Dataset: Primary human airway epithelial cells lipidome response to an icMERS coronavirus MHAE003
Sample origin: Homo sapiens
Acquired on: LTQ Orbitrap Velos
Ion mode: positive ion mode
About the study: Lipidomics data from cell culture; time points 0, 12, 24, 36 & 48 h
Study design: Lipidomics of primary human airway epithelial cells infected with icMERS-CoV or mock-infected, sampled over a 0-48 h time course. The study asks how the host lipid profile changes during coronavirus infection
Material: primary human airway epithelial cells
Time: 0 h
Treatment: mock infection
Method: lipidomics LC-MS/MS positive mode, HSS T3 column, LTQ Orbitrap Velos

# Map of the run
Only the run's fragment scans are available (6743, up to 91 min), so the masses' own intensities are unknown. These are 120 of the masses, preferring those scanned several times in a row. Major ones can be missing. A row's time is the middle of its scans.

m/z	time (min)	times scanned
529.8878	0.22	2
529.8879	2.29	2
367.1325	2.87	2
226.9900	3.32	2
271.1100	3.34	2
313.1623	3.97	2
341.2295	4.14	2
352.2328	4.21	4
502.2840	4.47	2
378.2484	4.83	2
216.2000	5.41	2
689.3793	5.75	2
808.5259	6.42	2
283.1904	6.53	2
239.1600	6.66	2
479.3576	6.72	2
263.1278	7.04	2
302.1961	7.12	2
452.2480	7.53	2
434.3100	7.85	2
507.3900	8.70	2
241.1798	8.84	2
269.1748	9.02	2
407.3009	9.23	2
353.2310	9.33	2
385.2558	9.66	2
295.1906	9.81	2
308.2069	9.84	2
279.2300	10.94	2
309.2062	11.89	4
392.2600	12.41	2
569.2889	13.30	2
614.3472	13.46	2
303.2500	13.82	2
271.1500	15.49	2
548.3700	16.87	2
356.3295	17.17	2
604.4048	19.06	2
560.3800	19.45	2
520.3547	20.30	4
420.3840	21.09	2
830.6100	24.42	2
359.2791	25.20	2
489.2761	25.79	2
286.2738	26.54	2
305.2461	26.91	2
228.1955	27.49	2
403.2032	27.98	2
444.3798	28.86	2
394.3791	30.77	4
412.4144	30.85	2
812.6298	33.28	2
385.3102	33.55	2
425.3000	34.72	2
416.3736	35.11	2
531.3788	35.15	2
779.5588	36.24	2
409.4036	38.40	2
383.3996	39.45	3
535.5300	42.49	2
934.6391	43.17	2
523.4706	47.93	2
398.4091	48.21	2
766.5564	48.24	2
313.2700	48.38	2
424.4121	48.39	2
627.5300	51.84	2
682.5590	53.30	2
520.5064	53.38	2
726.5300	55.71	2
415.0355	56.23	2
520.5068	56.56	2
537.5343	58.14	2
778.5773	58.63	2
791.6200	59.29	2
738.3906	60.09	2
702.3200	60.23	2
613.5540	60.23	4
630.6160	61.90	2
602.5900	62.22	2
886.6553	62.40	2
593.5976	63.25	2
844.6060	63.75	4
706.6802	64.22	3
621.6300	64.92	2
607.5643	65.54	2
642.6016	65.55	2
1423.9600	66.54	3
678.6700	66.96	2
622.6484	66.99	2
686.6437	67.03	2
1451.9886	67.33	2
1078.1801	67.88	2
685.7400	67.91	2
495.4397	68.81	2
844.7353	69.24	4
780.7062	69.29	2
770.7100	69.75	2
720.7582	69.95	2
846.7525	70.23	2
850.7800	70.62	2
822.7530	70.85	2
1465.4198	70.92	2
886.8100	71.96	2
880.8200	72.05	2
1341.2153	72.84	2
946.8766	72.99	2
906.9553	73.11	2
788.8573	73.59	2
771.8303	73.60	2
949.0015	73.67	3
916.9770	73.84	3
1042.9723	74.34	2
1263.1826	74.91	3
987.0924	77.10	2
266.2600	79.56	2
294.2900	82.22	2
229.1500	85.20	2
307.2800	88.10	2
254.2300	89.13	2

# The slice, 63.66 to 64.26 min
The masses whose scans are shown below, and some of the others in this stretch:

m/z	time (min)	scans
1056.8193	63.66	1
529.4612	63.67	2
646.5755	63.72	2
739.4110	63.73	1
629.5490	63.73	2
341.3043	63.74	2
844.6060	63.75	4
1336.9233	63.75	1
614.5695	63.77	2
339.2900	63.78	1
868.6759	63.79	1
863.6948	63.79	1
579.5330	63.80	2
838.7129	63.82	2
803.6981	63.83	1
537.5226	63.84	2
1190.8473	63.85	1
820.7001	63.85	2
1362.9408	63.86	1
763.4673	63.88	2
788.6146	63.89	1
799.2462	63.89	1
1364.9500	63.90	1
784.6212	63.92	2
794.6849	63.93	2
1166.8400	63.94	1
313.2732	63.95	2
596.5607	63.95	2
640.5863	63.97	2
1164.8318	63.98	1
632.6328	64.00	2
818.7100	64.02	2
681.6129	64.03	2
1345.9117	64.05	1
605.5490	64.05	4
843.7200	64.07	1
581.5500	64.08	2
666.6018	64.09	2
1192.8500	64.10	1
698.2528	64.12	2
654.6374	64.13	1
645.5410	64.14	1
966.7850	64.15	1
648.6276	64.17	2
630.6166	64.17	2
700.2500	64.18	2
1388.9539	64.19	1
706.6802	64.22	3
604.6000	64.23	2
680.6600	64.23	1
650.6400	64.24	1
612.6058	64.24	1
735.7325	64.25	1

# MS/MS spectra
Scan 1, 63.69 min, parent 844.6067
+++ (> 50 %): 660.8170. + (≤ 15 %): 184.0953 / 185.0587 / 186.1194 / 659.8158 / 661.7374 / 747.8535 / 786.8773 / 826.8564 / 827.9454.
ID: The ion is C46H87NO10P+. A better scan would help confirm this. Much of the strong signal is not assigned to this ion.

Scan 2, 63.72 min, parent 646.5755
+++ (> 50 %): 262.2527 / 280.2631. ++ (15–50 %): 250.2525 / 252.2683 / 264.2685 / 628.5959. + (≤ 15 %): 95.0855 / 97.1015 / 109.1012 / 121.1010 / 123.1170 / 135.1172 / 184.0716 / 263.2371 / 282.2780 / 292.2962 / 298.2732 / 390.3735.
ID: Reads as inorganic or metal-containing ion. A better scan would help confirm this. Confidence 0.78.

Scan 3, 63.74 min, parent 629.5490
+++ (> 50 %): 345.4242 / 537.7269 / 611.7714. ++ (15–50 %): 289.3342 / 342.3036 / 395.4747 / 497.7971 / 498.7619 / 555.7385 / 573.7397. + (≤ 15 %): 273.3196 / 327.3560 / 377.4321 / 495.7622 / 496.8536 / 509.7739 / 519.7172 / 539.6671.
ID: Reads as inorganic or metal-containing ion. Confidence 0.65.

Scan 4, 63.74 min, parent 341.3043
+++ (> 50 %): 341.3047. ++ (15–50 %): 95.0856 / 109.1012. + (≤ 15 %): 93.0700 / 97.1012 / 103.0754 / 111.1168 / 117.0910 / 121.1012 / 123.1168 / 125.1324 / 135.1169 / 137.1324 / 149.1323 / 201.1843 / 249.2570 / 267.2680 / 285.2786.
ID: Likely the lipid MG 18:0 (C21H42O4, [M+H-H2O]+). Confidence 0.82.
Peak assignments: 95.0856 C7H11+; 97.1012 C7H13+; 103.0754 C5H11O2+; 109.1012 C8H13+; 111.1168 C8H15+; 117.0910 C6H13O2+; 121.1012 C9H13+; 123.1168 C9H15+; 135.1169 C10H15+; 137.1324 C10H17+; 149.1323 C11H17+; 267.2680 C18H35O+ (C3H6O2 lost); 285.2786 C18H37O2+ (C3H4O lost); 341.3047 C21H41O3+ (precursor)

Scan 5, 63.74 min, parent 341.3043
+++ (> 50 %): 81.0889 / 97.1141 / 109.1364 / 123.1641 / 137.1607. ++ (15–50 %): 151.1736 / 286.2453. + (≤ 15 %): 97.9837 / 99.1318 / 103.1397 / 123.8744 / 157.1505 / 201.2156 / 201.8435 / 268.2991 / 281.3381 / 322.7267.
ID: The ion is C21H41O3+. A better scan would help confirm this. Much of the strong signal is not assigned to this ion.

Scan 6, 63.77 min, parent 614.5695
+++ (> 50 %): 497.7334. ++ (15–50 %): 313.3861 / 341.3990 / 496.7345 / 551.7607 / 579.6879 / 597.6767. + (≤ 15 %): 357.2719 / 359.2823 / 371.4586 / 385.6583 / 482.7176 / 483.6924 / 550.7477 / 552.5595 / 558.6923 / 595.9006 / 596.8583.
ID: Reads as inorganic or metal-containing ion. Confidence 0.65.

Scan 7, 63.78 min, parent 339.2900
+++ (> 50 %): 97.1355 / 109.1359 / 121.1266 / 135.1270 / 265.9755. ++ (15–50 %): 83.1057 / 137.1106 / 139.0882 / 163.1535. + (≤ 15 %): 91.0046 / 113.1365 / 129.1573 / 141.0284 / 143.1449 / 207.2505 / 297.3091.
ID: Best ion formula, uncertain: C21H39O3+. A better scan would help confirm this. Much of the strong signal is not assigned to this ion.

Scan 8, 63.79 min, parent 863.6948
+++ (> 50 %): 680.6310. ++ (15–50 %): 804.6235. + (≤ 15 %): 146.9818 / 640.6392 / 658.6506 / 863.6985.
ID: Likely formula C49H97N2O6P ([M+Na]+, ion C49H97N2NaO6P+). Confidence 0.98. Likely class: Sphingolipids.
Peak assignments: 146.9818 C2H5NaO4P+; 804.6235 C46H88NNaO6P+ (C3H9N lost); 863.6985 C49H97N2NaO6P+ (precursor)

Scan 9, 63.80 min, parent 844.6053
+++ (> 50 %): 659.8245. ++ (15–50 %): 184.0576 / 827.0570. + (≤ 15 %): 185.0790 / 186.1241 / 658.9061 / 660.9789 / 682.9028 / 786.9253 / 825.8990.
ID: The ion is C46H87NO10P+. A better scan would help confirm this. Much of the strong signal is not assigned to this ion.

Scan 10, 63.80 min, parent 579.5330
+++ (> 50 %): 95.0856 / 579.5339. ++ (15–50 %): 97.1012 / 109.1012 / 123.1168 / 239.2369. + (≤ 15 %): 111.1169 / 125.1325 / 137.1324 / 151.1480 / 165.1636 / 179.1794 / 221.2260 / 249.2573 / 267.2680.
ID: Best ion formula, uncertain: C37H71O4+.
Peak assignments: 95.0856 C7H11+; 97.1012 C7H13+; 109.1012 C8H13+; 111.1169 C8H15+; 123.1168 C9H15+; 125.1325 C9H17+; 137.1324 C10H17+; 151.1480 C11H19+; 165.1636 C12H21+; 221.2260 C16H29+; 239.2369 C16H31O+; 249.2573 C18H33+; 267.2680 C18H35O+; 579.5339 C37H71O4+ (precursor)

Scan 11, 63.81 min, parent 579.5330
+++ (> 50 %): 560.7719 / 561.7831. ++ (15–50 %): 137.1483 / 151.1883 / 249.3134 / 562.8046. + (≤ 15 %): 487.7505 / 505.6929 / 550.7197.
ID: Reads as inorganic or metal-containing ion. Confidence 0.65.

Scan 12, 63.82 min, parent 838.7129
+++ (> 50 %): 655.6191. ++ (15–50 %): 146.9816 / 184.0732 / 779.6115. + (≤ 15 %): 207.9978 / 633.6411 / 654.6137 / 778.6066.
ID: Best ion formula, uncertain: C50H96NO8+. Another ion of the same compound would help confirm this.

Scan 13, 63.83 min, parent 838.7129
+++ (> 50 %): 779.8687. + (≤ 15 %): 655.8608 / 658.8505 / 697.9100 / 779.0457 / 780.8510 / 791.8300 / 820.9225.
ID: Best ion formula, uncertain: C50H96NO8+. Another ion of the same compound would help confirm this. Much of the strong signal is not assigned to this ion.

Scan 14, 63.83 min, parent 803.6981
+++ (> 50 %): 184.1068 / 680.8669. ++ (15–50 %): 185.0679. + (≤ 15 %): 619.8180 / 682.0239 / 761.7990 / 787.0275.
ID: Best ion formula, uncertain: C46H96N2O6P+. Much of the strong signal is not assigned to this ion.

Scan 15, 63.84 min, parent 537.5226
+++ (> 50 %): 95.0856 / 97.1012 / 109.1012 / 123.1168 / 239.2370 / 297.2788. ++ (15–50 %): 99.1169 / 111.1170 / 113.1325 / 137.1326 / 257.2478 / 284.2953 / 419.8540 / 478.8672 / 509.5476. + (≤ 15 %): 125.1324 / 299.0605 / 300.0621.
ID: Low-mass fragments fit 137.1326 C10H17+, 125.1324 C9H17+, 123.1168 C9H15+, 113.1325 C8H17+, 111.1170 C8H15+, 109.1012 C8H13+, 99.1169 C7H15+, 97.1012 C7H13+, 95.0856 C7H11+. Ranked ion formulas (unconfirmed): C35H69O3+ 0.48.

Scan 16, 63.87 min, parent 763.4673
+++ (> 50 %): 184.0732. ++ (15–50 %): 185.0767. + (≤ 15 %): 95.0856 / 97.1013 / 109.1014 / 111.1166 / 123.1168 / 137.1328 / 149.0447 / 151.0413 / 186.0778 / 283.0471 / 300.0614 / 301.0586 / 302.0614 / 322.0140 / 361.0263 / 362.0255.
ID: Low-mass fragments fit 109.1014 C8H13+, 97.1013 C7H13+, 95.0856 C7H11+.

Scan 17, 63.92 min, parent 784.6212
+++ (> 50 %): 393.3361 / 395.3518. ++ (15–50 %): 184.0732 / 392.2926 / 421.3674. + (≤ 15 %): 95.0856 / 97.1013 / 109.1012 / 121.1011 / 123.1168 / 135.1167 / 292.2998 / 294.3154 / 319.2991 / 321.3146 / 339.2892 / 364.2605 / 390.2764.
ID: The ion is C45H87NO7P+. Confidence 1.00. Likely class: Glycerophospholipids.
Peak assignments: 95.0856 C7H11+; 97.1013 C7H13+; 109.1012 C8H13+; 121.1011 C9H13+; 123.1168 C9H15+; 135.1167 C10H15+; 184.0732 C5H15NO4P+; 292.2998 C20H38N+; 294.3154 C20H40N+; 339.2892 C21H39O3+; 364.2605 C18H39NO4P+; 390.2764 C20H41NO4P+; 393.3361 C25H45O3+; 395.3518 C25H47O3+; 421.3674 C27H49O3+

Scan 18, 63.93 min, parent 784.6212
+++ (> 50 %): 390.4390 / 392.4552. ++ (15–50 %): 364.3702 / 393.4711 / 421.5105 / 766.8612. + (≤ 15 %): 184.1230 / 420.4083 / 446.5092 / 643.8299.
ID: The ion is C45H87NO7P+. A better scan would help confirm this. Much of the strong signal is not assigned to this ion.

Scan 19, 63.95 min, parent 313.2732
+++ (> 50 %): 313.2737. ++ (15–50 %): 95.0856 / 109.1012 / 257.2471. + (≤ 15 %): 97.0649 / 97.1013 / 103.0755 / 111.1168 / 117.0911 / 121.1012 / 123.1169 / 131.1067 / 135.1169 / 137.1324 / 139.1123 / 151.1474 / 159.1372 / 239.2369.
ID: Likely the lipid MG 16:0 (C19H38O4, [M+H-H2O]+). Confidence 0.73.
Peak assignments: 95.0856 C7H11+; 97.0649 C6H9O+; 97.1013 C7H13+; 103.0755 C5H11O2+; 109.1012 C8H13+; 111.1168 C8H15+; 117.0911 C6H13O2+; 121.1012 C9H13+; 123.1169 C9H15+; 135.1169 C10H15+; 137.1324 C10H17+; 239.2369 C16H31O+ (C3H6O2 lost); 257.2471 C16H33O2+ (C3H4O lost); 313.2737 C19H37O3+ (precursor)

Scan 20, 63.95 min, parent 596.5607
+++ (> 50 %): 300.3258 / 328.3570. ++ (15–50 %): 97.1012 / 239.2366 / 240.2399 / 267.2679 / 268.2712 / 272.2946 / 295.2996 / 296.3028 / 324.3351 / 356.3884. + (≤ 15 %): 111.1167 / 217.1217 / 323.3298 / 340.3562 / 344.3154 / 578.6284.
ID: Best ion formula, uncertain: C37H74NO4+. Confidence 0.83.
Peak assignments: 97.1012 C7H13+; 111.1167 C8H15+; 239.2366 C16H31O+; 267.2679 C18H35O+; 272.2946 C17H38NO+; 295.2996 C20H39O+; 300.3258 C19H42NO+; 323.3298 C22H43O+; 328.3570 C21H46NO+; 340.3562 C22H46NO+; 344.3154 C20H42NO3+; 356.3884 C23H50NO+

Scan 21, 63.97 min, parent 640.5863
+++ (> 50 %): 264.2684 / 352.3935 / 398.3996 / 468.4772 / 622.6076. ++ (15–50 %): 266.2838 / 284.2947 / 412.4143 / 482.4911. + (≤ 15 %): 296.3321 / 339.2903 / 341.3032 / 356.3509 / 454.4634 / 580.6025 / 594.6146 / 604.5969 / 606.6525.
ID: The ion is C39H78NO5+. Confidence 0.99.
Peak assignments: 264.2684 C18H34N+; 266.2838 C18H36N+; 284.2947 C18H38NO+; 296.3321 C20H42N+; 339.2903 C21H39O3+; 341.3032 C21H41O3+; 352.3935 C24H50N+; 356.3509 C22H46NO2+; 398.3996 C25H52NO2+; 412.4143 C26H54NO2+; 454.4634 C29H60NO2+; 468.4772 C30H62NO2+; 482.4911 C31H64NO2+

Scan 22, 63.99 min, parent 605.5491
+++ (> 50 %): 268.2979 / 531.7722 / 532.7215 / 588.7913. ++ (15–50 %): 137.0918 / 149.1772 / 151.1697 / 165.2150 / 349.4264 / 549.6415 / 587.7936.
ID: The ion is C39H73O4+. A better scan would help confirm this.

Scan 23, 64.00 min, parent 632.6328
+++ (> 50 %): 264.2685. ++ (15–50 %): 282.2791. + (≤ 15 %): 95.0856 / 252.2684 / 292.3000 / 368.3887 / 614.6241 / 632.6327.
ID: ceramide; Cer 18:1;O2/24:0; C42H83NO3; [M+H-H2O]+.
Peak assignments: 252.2684 C17H34N+; 264.2685 C18H34N+; 282.2791 C18H36NO+; 614.6241 C42H80NO+ (H2O lost); 632.6327 C42H82NO2+ (precursor)

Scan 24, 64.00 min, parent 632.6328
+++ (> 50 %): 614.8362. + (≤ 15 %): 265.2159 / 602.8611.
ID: Reads as inorganic or metal-containing ion. Confidence 0.80.

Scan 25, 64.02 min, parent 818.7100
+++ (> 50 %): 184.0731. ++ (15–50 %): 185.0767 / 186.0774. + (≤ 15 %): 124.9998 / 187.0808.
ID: Best ion formula, uncertain: C46H97N3O6P+. A better scan would help confirm this. Confidence 0.61.
Peak assignments: 184.0731 C5H15NO4P+

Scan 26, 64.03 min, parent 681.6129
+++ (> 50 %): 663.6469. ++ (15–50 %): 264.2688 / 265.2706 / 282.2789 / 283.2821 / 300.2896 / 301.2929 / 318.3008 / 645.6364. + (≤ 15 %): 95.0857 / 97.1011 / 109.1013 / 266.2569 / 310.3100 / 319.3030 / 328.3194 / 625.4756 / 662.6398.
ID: Best ion formula, uncertain: C41H81N2O5+. Another ion of the same compound would help confirm this.

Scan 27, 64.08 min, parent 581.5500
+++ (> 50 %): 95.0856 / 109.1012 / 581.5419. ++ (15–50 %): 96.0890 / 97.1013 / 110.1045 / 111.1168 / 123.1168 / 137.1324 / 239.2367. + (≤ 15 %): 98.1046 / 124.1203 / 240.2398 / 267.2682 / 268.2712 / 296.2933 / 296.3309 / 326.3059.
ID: Best ion formula, uncertain: C37H73O4+. A better scan would help confirm this. Confidence 0.78.
Peak assignments: 95.0856 C7H11+; 97.1013 C7H13+; 109.1012 C8H13+; 111.1168 C8H15+; 123.1168 C9H15+; 137.1324 C10H17+; 239.2367 C16H31O+; 267.2682 C18H35O+

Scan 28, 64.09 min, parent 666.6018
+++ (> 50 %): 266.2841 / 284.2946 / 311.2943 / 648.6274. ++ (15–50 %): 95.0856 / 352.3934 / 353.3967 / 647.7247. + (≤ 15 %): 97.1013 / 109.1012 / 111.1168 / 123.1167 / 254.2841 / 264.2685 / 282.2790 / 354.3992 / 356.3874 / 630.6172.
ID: Low-mass fragments fit 109.1012 C8H13+, 97.1013 C7H13+, 95.0856 C7H11+.

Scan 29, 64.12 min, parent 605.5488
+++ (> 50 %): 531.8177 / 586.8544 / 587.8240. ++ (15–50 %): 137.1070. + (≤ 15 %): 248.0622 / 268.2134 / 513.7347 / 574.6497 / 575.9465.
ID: The ion is C39H73O4+. A better scan would help confirm this.

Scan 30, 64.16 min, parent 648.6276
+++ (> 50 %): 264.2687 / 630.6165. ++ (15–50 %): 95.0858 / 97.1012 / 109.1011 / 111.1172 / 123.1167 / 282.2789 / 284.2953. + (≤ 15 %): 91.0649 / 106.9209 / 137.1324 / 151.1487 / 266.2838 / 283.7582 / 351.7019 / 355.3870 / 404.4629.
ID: [M+H]+ of Cer 18:1;O2/24:1, C42H81NO3 (rule-based lipid annotation). Double-bond positions are not determined.
Peak assignments: 95.0858 C7H11+; 97.1012 C7H13+; 109.1011 C8H13+; 111.1172 C8H15+; 123.1167 C9H15+; 137.1324 C10H17+; 151.1487 C11H19+; 264.2687 C18H34N+; 266.2838 C18H36N+; 282.2789 C18H36NO+; 284.2953 C18H38NO+; 630.6165 C42H80NO2+ (H2O lost)

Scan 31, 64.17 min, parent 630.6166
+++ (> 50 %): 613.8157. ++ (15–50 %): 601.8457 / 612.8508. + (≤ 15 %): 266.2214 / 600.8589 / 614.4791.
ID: Elutes with scan 30, and together they fit one molecule, C42H81NO3, as [M+H]+ there and [M+H-H2O]+ here. So this ion is probably C42H80NO2+.

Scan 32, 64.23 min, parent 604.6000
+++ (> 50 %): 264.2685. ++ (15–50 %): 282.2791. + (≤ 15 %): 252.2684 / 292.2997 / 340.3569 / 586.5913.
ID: Fragments are those of a ceramide. Mass fits Cer 18:1;O2/22:0, C40H79NO3, as [M+H-H2O]+. Double-bond positions are not determined.
Peak assignments: 252.2684 C17H34N+; 264.2685 C18H34N+; 282.2791 C18H36NO+; 292.2997 C20H38N+

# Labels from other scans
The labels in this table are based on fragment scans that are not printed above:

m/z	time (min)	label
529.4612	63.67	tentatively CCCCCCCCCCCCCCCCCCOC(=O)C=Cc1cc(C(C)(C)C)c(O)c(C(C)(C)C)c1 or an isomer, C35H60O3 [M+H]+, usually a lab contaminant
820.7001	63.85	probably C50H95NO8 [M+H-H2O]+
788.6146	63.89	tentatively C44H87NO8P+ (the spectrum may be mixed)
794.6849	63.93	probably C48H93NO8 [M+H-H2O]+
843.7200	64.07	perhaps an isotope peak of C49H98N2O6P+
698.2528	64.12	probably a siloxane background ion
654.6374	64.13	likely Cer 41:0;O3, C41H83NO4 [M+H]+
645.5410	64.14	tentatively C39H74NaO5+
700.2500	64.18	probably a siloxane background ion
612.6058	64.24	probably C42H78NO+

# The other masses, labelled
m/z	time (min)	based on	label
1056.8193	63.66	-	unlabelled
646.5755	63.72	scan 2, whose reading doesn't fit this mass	unlabelled
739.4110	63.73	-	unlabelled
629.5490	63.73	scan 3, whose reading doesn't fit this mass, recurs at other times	unlabelled (perhaps background, or a peak's tail)
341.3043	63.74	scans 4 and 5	likely MG 18:0, C21H42O4 [M+H-H2O]+
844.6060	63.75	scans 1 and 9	probably C46H87NO10P+ (the spectrum may be mixed)
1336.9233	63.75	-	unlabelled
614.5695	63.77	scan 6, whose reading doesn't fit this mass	unlabelled
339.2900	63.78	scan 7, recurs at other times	tentatively C21H39O3+ (the spectrum may be mixed) (perhaps background, or a peak's tail)
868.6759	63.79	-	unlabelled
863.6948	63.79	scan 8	probably C49H97N2O6P [M+Na]+
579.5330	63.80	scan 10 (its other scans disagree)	tentatively C37H71O4+
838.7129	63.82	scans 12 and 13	tentatively C50H96NO8+
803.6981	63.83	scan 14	tentatively C46H96N2O6P+ (the spectrum may be mixed)
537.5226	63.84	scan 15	unlabelled
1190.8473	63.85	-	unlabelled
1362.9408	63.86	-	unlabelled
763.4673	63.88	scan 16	unlabelled
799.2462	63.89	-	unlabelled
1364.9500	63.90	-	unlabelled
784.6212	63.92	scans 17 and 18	C45H87NO7P+
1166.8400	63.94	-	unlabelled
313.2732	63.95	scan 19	likely MG 16:0, C19H38O4 [M+H-H2O]+
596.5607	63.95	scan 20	tentatively C37H74NO4+
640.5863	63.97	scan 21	C39H78NO5+
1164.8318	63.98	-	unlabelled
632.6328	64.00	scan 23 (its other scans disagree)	Cer 18:1;O2/24:0, C42H83NO3 [M+H-H2O]+
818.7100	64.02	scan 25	tentatively C46H97N3O6P+
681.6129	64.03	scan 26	tentatively C41H81N2O5+
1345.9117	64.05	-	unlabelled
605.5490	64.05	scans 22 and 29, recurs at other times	probably C39H73O4+ (perhaps background, or a peak's tail)
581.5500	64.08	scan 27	tentatively C37H73O4+
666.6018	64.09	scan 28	unlabelled
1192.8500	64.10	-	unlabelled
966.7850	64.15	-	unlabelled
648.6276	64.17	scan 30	Cer 18:1;O2/24:1, C42H81NO3 [M+H]+
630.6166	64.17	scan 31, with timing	probably [M+H-H2O]+ of the molecule that gives 648.6276 (Cer 18:1;O2/24:1)
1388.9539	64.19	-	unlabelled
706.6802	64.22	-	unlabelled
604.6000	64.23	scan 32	Cer 18:1;O2/22:0, C40H79NO3 [M+H-H2O]+
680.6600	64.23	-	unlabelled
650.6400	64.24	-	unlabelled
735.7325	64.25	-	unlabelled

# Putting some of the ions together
- At 64.17 min, 2 masses probably come from one molecule, Cer 18:1;O2/24:1 (C42H81NO3): 648.6276 [M+H]+ and 630.6166 [M+H-H2O]+.